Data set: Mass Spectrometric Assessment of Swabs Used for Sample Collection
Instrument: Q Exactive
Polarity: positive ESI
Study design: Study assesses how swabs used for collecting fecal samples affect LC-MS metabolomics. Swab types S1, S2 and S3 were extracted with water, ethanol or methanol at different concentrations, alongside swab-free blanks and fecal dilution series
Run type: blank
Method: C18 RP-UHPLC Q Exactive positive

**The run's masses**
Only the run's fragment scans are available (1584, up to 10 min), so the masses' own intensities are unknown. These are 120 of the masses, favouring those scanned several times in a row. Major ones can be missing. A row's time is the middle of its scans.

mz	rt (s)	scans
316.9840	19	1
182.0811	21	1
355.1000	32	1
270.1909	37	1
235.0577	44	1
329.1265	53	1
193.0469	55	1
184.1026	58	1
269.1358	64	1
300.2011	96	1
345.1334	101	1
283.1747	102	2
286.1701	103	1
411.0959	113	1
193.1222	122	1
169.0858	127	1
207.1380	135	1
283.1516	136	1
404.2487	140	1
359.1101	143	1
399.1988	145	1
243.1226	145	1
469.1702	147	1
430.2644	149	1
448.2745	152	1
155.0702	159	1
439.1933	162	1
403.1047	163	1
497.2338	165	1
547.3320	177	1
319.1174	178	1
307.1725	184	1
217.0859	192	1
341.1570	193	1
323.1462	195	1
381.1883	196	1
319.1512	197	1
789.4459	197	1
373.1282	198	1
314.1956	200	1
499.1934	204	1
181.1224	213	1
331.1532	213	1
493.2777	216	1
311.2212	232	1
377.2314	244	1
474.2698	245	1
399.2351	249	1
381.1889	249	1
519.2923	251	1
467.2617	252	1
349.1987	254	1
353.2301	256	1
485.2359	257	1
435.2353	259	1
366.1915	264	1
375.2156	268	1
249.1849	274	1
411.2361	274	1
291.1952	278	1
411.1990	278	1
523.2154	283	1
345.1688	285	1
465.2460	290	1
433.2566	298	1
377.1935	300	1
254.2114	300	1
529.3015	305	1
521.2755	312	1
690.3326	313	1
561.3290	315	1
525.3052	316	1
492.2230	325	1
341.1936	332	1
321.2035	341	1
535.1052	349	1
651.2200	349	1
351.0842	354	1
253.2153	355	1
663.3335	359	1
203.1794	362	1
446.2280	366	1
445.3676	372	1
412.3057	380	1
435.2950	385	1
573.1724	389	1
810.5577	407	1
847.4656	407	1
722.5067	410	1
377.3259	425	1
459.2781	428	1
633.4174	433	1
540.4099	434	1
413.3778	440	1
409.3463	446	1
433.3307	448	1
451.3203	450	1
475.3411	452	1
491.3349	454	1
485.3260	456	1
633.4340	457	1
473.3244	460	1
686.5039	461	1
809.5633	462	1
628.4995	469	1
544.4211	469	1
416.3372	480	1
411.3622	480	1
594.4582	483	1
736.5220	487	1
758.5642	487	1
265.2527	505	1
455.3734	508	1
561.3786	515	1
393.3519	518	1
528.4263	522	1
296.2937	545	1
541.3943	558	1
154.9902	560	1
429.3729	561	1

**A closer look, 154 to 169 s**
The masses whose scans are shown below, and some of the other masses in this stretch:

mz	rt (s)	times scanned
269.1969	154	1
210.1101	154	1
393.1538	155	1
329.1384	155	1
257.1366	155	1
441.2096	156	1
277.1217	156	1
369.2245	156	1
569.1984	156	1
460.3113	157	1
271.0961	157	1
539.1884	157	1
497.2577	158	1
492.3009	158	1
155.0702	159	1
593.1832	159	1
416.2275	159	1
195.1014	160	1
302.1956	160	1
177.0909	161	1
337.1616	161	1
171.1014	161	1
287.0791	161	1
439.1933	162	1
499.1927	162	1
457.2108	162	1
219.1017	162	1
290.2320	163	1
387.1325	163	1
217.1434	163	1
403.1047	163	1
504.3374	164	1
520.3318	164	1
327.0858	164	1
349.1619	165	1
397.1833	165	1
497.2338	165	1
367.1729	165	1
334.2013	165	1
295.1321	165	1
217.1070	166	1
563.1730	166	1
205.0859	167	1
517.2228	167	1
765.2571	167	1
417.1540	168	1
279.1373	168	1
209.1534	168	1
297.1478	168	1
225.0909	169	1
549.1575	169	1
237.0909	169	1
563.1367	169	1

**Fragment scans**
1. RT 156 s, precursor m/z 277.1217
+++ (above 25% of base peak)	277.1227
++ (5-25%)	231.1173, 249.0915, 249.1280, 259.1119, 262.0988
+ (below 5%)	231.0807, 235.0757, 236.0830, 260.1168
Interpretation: Composition C19H17O2+; not identified further. Estimated probability 1.00.
Ranked candidates for C19H18O3 [M+H-H2O]+:
- 6% CC12c3ccc4c(c3C(=O)c3occ(c31)CCC2O)CCC4
- 4% O=C1C=CCCc2ccc(O)c(c2)-c2cc(ccc2O)CC1
- 90% something else
Fragment ions:
- 231.0807 C17H11O+
- 231.1173 C18H15+
- 235.0757 C16H11O2+
- 236.0830 C16H12O2+•
- 249.0915 C17H13O2+
- 249.1280 C18H17O+
- 259.1119 C19H15O+
- 262.0988 C18H14O2+•
- 277.1227 C19H17O2+ precursor

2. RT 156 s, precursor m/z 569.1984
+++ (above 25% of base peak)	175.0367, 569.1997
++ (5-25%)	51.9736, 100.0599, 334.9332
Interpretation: Likely formula C28H34O11 ([M+Na]+, ion C28H34NaO11+). A better scan would help confirm this. Estimated probability 0.72.
Fragment ions:
- 175.0367 C8H8NaO3+
- 569.1997 C28H34NaO11+ precursor

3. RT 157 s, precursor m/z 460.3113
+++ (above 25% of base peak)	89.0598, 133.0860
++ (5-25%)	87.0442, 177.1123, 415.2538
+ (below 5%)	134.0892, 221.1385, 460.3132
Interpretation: [M+NH4]+ of C20H42O10; best candidate, uncertain: PEG-10EO, CCOCCOCCOCCOCCOCCOCCOCCOCCOCCO. Estimated probability 0.55.
Ranked candidates for C20H42O10 [M+NH4]+:
- 55% PEG-10EO, CCOCCOCCOCCOCCOCCOCCOCCOCCOCCO
- 45% something else
Fragment ions:
- 87.0442 C4H7O2+
- 89.0598 C4H9O2+
- 133.0860 C6H13O3+
- 177.1123 C8H17O4+
- 221.1385 C10H21O5+
- 415.2538 C18H39O10+
- 460.3132 C20H46NO10+ precursor

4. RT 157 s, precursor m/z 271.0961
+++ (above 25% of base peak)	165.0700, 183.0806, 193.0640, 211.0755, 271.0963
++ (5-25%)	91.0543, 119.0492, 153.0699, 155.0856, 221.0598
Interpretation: [M+H]+ of C16H14O4; a weak lead is COc1cc(C=Cc2ccc(O)c(C=O)c2)ccc1O or something close to it. Estimated probability 0.50. Class: Stilbenes.
Ranked candidates for C16H14O4 [M+H]+:
- 12% COc1cc(C=Cc2ccc(O)c(C=O)c2)ccc1O
- 5% COc1cc(C=Cc2ccc(O)cc2)cc(C=O)c1O (in silico)
- 83% something else
Fragment ions:
- 91.0543 C7H7+
- 119.0492 C8H7O+
- 153.0699 C12H9+
- 155.0856 C12H11+
- 165.0700 C13H9+
- 183.0806 C13H11O+
- 193.0640 C14H9O+
- 211.0755 C14H11O2+
- 221.0598 C15H9O2+
- 271.0963 C16H15O4+ precursor

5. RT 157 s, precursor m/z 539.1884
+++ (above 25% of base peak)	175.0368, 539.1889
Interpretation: Tentative composition C27H32NaO10+. Estimated probability 0.67.
Ranked candidates for C27H32O10 [M+Na]+:
- 29% COc1cc(C(O)C(CO)Oc2ccc(C(O)C(CO)c3ccc(O)c(OC)c3)cc2OC)ccc1O
- 71% something else
Fragment ions:
- 175.0368 C8H8NaO3+
- 539.1889 C27H32NaO10+ precursor

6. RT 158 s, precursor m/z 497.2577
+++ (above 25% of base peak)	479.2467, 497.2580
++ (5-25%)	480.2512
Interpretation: [M+Na]+ of C20H42O12; a weak lead is OCCOCCOCCOCCOCCOOCCOCCOCCOCCOCCO or something close to it. Estimated probability 0.52. Class: Organooxygen compounds. Another ion of the same compound would help confirm this.
Fragment ions:
- 479.2467 C20H40NaO11+
- 497.2580 C20H42NaO12+ precursor

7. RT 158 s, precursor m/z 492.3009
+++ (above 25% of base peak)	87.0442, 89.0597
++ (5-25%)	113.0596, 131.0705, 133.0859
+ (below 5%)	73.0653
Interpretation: Appears at about the same time as scan 6, and the two masses fit one molecule, C20H42O12, as [M+Na]+ there and [M+NH4]+ here. [M+NH4]+ of C20H42O12; a weak lead is OCCOCCOCCOCCOCCOOCCOCCOCCOCCOCCO or something close to it. Estimated probability 0.52. Class: Organooxygen compounds.
Ranked candidates for C20H42O12 [M+NH4]+:
- 20% OCCOCCOCCOCCOCCOOCCOCCOCCOCCOCCO
- 80% something else
Fragment ions:
- 87.0442 C4H7O2+
- 89.0597 C4H9O2+
- 113.0596 C6H9O2+
- 131.0705 C6H11O3+
- 133.0859 C6H13O3+

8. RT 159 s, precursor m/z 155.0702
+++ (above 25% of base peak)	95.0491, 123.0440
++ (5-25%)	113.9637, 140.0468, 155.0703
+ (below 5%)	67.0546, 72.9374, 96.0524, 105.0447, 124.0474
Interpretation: Likely formula C8H10O3 ([M+H]+, ion C8H11O3+). Estimated probability 0.94.
Ranked candidates for C8H10O3 [M+H]+:
- 18% Syringol, COc1cccc(OC)c1O
- 4% 2,5-Dimethoxyphenol, COc1ccc(OC)c(O)c1
- 78% something else
Fragment ions:
- 67.0546 C5H7+
- 95.0491 C6H7O+
- 123.0440 C7H7O2+
- 140.0468 C7H8O3+•
- 155.0703 C8H11O3+ precursor

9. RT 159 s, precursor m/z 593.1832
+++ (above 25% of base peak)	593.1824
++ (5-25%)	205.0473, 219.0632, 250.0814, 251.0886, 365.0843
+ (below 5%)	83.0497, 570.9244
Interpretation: Likely formula C26H34O14 ([M+Na]+, ion C26H34NaO14+). Estimated probability 0.96.
Ranked candidates for C26H34O14 [M+Na]+:
- 11% COc1cc(C(=O)OCC2OC(Oc3c(OC)cc(CC(O)CO)cc3OC)C(O)C(O)C2O)cc(OC)c1O (in silico)
- 89% something else
Fragment ions:
- 83.0497 C5H7O+
- 205.0473 C9H10NaO4+
- 219.0632 C10H12NaO4+
- 250.0814 C11H15NaO5+•
- 251.0886 C11H16NaO5+
- 365.0843 C15H18NaO9+
- 593.1824 C26H34NaO14+ precursor

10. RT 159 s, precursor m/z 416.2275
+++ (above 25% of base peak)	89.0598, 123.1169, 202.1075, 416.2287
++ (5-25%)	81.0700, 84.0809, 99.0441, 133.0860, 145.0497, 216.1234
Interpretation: Likely formula C20H33NO8 ([M+H]+, ion C20H34NO8+). Estimated probability 0.93.
Fragment ions:
- 81.0700 C6H9+
- 84.0809 C5H10N+
- 89.0598 C4H9O2+
- 99.0441 C5H7O2+
- 123.1169 C9H15+
- 133.0860 C6H13O3+
- 145.0497 C6H9O4+
- 202.1075 C9H16NO4+
- 216.1234 C10H18NO4+
- 416.2287 C20H34NO8+ precursor

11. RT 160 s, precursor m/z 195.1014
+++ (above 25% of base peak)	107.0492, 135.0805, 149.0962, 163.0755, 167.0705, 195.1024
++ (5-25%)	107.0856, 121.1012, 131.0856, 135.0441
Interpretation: Composition C11H15O3+; not identified further. Estimated probability 1.00.
Fragment ions:
- 107.0492 C7H7O+
- 107.0856 C8H11+
- 121.1012 C9H13+
- 131.0856 C10H11+
- 135.0441 C8H7O2+
- 135.0805 C9H11O+
- 149.0962 C10H13O+
- 163.0755 C10H11O2+
- 167.0705 C9H11O3+
- 195.1024 C11H15O3+ precursor

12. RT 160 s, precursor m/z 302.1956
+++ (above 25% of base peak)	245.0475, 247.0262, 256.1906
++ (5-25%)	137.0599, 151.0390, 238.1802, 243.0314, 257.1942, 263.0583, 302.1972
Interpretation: Composition C15H28NO5+; not identified further. A better scan would help confirm this.

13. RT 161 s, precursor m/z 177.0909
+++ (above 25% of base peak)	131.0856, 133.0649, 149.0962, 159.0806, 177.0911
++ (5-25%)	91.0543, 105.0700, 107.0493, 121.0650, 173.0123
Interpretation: Composition C11H13O2+; not identified further. Estimated probability 1.00.
Fragment ions:
- 91.0543 C7H7+
- 105.0700 C8H9+
- 107.0493 C7H7O+
- 121.0650 C8H9O+
- 131.0856 C10H11+
- 133.0649 C9H9O+
- 149.0962 C10H13O+
- 159.0806 C11H11O+
- 177.0911 C11H13O2+ precursor

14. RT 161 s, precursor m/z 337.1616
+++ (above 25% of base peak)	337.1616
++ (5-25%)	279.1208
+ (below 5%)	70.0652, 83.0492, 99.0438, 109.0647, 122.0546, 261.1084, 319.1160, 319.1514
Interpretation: Losses from the precursor: H2O to 319.1514. Small ions: 109.0647 C7H9O+, 83.0492 C5H7O+, 70.0652 C4H8N+. No formula scored well. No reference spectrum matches.

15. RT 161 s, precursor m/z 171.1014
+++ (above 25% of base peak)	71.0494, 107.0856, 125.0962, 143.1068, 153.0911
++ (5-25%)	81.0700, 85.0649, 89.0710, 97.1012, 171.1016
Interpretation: Composition C9H15O3+; not identified further. Estimated probability 1.00.
Fragment ions:
- 71.0494 C4H7O+
- 81.0700 C6H9+
- 85.0649 C5H9O+
- 97.1012 C7H13+
- 107.0856 C8H11+
- 125.0962 C8H13O+
- 143.1068 C8H15O2+
- 153.0911 C9H13O2+
- 171.1016 C9H15O3+ precursor

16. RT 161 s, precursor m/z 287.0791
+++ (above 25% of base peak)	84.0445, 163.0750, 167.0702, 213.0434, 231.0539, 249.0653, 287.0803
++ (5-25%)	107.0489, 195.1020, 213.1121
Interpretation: Small ions: 84.0445 C4H6NO+. Ranked ion formulas (unconfirmed): C11H16N2O5P+, score 0.23; C12H16ClN2O4+, score 0.11. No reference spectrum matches.

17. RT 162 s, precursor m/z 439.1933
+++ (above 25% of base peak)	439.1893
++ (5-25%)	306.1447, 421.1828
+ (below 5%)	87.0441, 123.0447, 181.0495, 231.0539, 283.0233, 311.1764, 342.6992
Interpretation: Losses from the precursor: H2O to 421.1828. Small ions: 123.0447 C7H7O2+, 87.0441 C4H7O2+. No formula scored well. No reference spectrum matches.

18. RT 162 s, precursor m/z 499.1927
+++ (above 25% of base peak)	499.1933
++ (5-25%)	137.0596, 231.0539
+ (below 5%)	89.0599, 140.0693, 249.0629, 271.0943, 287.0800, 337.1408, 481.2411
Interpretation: Tentative composition C25H32NaO9+. Another ion of the same compound would help confirm this.

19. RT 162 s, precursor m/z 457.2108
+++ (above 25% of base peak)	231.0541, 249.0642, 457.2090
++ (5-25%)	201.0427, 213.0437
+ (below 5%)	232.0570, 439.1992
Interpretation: Ranked ion formulas (unconfirmed): C20H33N4O6S+, score 0.32. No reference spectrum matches.

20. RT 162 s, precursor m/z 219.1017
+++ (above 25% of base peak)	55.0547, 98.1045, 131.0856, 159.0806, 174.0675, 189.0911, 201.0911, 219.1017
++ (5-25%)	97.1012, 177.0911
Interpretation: Composition C13H15O3+; not identified further. Estimated probability 1.00.
Fragment ions:
- 55.0547 C4H7+
- 131.0856 C10H11+
- 159.0806 C11H11O+
- 174.0675 C11H10O2+•
- 177.0911 C11H13O2+
- 189.0911 C12H13O2+
- 201.0911 C13H13O2+
- 219.1017 C13H15O3+ precursor

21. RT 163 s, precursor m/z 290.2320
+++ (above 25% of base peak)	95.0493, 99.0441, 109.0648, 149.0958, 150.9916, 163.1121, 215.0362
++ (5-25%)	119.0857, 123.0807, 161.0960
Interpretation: No formula scored well. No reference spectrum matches.

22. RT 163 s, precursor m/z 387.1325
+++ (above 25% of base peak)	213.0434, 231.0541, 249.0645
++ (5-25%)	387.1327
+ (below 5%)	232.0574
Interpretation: Ranked ion formulas (unconfirmed): C15H23N4O6S+, score 0.12. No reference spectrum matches.

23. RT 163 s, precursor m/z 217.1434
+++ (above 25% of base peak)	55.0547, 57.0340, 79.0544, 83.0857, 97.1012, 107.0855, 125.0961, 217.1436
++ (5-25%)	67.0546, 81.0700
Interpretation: Tentatively the lipid MG 8:0;O (C11H22O5, [M+H-H2O]+). Estimated probability 0.78.
Fragment ions:
- 55.0547 C4H7+
- 57.0340 C3H5O+
- 67.0546 C5H7+
- 79.0544 C6H7+
- 81.0700 C6H9+
- 83.0857 C6H11+
- 97.1012 C7H13+
- 107.0855 C8H11+
- 125.0961 C8H13O+
- 217.1436 C11H21O4+ precursor

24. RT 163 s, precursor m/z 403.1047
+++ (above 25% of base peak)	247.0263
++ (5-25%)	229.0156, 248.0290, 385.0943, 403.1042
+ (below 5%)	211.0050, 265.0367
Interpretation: Likely iron adduct ion: FeC16H27O8+. Estimated probability 0.64.

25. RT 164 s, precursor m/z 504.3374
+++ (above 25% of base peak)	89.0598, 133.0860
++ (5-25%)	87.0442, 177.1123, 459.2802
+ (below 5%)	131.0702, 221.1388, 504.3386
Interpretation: [M+NH4]+ of C22H46O11; best candidate, uncertain: CCOCCOCCOCCOCCOCCOCCOCCOCCOCCOCCO. Estimated probability 0.64. Class: Organooxygen compounds.
Ranked candidates for C22H46O11 [M+NH4]+:
- 64% CCOCCOCCOCCOCCOCCOCCOCCOCCOCCOCCO
- 3% OCCOCCOCCOCCOCCCCOCCOCCOCCOCCOCCO
- 33% something else
Fragment ions:
- 87.0442 C4H7O2+
- 89.0598 C4H9O2+
- 133.0860 C6H13O3+
- 177.1123 C8H17O4+
- 459.2802 C20H43O11+
- 504.3386 C22H50NO11+ precursor

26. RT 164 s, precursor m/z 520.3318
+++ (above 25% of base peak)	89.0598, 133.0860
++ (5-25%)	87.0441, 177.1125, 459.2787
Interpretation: C22H46O12, seen as [M+NH4]+. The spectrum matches undecaethylene glycol, OCCOCCOCCOCCOCCOCCOCCOCCOCCOCCOCCO (MSI level 2).
Fragment ions:
- 87.0441 C4H7O2+
- 89.0598 C4H9O2+
- 133.0860 C6H13O3+
- 177.1125 C8H17O4+

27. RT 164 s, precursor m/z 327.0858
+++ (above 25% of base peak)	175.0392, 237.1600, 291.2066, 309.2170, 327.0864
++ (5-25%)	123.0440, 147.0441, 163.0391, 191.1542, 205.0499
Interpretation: Composition C18H15O6+; not identified further. Estimated probability 0.93.
Fragment ions:
- 123.0440 C7H7O2+
- 147.0441 C9H7O2+
- 163.0391 C9H7O3+
- 175.0392 C10H7O3+
- 205.0499 C11H9O4+
- 327.0864 C18H15O6+ precursor

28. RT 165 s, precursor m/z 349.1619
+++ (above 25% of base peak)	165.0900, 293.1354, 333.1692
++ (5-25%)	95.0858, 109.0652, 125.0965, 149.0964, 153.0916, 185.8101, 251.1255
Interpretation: Tentative composition C17H26NaO6+. Another ion of the same compound would help confirm this. Estimated probability 0.71.
Fragment ions:
- 95.0858 C7H11+
- 109.0652 C7H9O+
- 125.0965 C8H13O+
- 149.0964 C10H13O+
- 153.0916 C9H13O2+
- 251.1255 C12H20NaO4+
- 293.1354 C14H22NaO5+

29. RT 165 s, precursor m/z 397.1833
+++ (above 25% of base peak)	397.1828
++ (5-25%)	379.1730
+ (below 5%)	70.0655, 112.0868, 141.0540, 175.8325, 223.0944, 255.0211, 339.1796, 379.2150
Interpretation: Losses from the precursor: H2O to 379.1730. Small ions: 112.0868 C5H10N3+, 70.0655 C4H8N+. Ranked ion formulas (unconfirmed): C16H25N6O6+, score 0.25. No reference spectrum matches.

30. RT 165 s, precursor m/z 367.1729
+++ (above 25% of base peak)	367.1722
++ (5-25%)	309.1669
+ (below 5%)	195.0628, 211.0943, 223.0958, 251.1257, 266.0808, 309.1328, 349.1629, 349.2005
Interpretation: Tentative composition C17H28NaO7+. Estimated probability 0.72.
Fragment ions:
- 195.0628 C8H12NaO4+
- 211.0943 C9H16NaO4+
- 223.0958 C12H15O4+
- 251.1257 C12H20NaO4+
- 309.1669 C15H26NaO5+
- 349.1629 C17H26NaO6+
- 367.1722 C17H28NaO7+ precursor

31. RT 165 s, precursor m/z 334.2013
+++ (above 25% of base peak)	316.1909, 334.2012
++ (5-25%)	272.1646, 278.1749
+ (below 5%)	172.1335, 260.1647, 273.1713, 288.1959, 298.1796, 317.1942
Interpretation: [M+H]+ of C19H27NO4; best candidate, uncertain: Drotebanol, COc1ccc2c(c1OC)C13CCN(C)C(C2)C1(O)CCC(O)C3. Estimated probability 0.60.
Ranked candidates for C19H27NO4 [M+H]+:
- 60% Drotebanol, COc1ccc2c(c1OC)C13CCN(C)C(C2)C1(O)CCC(O)C3
- 8% Methiosetin, CC(O)C1C(=O)C(=C(O)C2C(C)C=CC3CCCCC32)C(=O)N1C
- 32% something else
Fragment ions:
- 172.1335 C9H18NO2+
- 260.1647 C16H22NO2+
- 272.1646 C17H22NO2+
- 278.1749 C16H24NO3+
- 288.1959 C18H26NO2+
- 298.1796 C19H24NO2+
- 316.1909 C19H26NO3+
- 334.2012 C19H28NO4+ precursor

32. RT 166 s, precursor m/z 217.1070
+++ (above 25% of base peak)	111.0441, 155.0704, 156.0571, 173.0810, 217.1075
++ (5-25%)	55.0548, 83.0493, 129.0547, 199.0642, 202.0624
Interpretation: [M+H]+ of C10H16O5; best candidate, uncertain: Lactone G (AA-DEG), O=C1CCCCC(=O)OCCOCCO1. Estimated probability 0.59.
Ranked candidates for C10H16O5 [M+H]+:
- 59% Lactone G (AA-DEG), O=C1CCCCC(=O)OCCOCCO1
- 41% something else
Fragment ions:
- 55.0548 C4H7+
- 83.0493 C5H7O+
- 111.0441 C6H7O2+
- 129.0547 C6H9O3+
- 155.0704 C8H11O3+
- 173.0810 C8H13O4+
- 217.1075 C10H17O5+ precursor

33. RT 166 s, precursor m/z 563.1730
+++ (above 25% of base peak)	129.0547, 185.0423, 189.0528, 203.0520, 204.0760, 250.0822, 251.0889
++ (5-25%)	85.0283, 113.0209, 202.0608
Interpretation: Ranked ion formulas (unconfirmed): C25H32NaO13+, score 0.59. Top candidate: [M+Na]+ of C25H32O13. Assuming C25H32NaO13+: fragments: 251.0889 C11H16NaO5+, 203.0520 C6H12NaO6+, 189.0528 C9H10NaO3+, 185.0423 C6H10NaO5+, 129.0547 C6H9O3+, 113.0209 C3H6NaO3+, 85.0283 C4H5O2+. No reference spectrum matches.

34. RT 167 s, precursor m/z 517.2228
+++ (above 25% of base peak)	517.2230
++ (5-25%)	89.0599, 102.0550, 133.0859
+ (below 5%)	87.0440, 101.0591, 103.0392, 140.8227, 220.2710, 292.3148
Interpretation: Small ions: 133.0859 C6H13O3+, 103.0392 C4H7O3+, 102.0550 C4H8NO2+, 89.0599 C4H9O2+, 87.0440 C4H7O2+. Ranked ion formulas (unconfirmed): C19H37N2O14+, score 0.26. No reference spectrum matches.

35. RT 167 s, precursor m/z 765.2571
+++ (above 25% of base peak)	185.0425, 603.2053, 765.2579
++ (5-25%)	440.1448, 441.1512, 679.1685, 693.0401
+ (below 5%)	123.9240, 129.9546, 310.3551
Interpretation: Likely Eleutheroside E, COc1cc(C2OCC3C(c4cc(OC)c(OC5OC(CO)C(O)C(O)C5O)c(OC)c4)OCC23)cc(OC)c1OC1OC(CO)C(O)C(O)C1O or a close isomer (C34H46O18, [M+Na]+). Estimated probability 0.74.
Fragment ions:
- 185.0425 C6H10NaO5+
- 441.1512 C22H26NaO8+
- 603.2053 C28H36NaO13+
- 765.2579 C34H46NaO18+ precursor

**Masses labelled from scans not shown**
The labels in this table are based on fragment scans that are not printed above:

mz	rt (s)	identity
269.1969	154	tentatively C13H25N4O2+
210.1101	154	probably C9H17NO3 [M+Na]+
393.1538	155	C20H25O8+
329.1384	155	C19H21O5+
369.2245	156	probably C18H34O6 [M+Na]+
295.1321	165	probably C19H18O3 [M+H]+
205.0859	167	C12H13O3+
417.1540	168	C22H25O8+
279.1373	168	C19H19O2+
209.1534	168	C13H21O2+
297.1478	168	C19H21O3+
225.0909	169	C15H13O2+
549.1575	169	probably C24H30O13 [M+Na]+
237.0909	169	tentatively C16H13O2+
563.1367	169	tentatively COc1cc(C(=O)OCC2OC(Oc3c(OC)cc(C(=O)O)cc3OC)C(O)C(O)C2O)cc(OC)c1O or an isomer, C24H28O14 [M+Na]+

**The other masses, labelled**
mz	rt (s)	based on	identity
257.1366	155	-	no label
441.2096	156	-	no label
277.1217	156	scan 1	C19H17O2+
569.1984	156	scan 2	probably C28H34O11 [M+Na]+
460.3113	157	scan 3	tentatively PEG-10EO, C20H42O10 [M+NH4]+, usually a lab contaminant
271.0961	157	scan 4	tentatively COc1cc(C=Cc2ccc(O)c(C=O)c2)ccc1O or an isomer, C16H14O4 [M+H]+
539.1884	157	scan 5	tentatively C27H32NaO10+
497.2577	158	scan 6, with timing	probably [M+Na]+ of the molecule that gives 492.3009 (tentatively OCCOCCOCCOCCOCCOOCCOCCOCCOCCOCCO or an isomer), usually a lab contaminant
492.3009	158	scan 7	tentatively OCCOCCOCCOCCOCCOOCCOCCOCCOCCOCCO or an isomer, C20H42O12 [M+NH4]+, usually a lab contaminant
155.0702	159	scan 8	probably C8H10O3 [M+H]+
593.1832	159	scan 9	probably C26H34O14 [M+Na]+
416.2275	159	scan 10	probably C20H33NO8 [M+H]+
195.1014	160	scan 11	C11H15O3+
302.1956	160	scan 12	probably C15H28NO5+
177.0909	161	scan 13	C11H13O2+
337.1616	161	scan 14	no label
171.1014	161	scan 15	C9H15O3+
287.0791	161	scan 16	no label
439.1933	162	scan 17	no label
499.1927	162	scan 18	tentatively C25H32NaO9+
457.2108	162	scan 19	no label
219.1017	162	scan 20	C13H15O3+
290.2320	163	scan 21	no label
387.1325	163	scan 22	no label
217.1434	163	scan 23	tentatively MG 8:0;O, C11H22O5 [M+H-H2O]+
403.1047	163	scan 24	probably an iron adduct ion
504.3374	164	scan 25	tentatively CCOCCOCCOCCOCCOCCOCCOCCOCCOCCOCCO, C22H46O11 [M+NH4]+, usually a lab contaminant
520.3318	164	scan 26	putatively undecaethylene glycol, C22H46O12 [M+NH4]+, usually a lab contaminant
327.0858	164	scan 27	C18H15O6+
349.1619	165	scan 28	tentatively C17H26NaO6+
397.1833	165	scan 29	no label
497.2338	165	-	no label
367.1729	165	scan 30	tentatively C17H28NaO7+
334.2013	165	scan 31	tentatively Drotebanol, C19H27NO4 [M+H]+
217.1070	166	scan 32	tentatively Lactone G (AA-DEG), C10H16O5 [M+H]+, usually a lab contaminant
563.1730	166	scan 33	no label
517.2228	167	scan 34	no label
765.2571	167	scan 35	likely Eleutheroside E or an isomer, C34H46O18 [M+Na]+

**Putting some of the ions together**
- At 158 s, 2 masses probably come from one molecule, tentatively OCCOCCOCCOCCOCCOOCCOCCOCCOCCOCCO or an isomer (C20H42O12), usually a lab contaminant: 492.3009 [M+NH4]+ and 497.2577 [M+Na]+.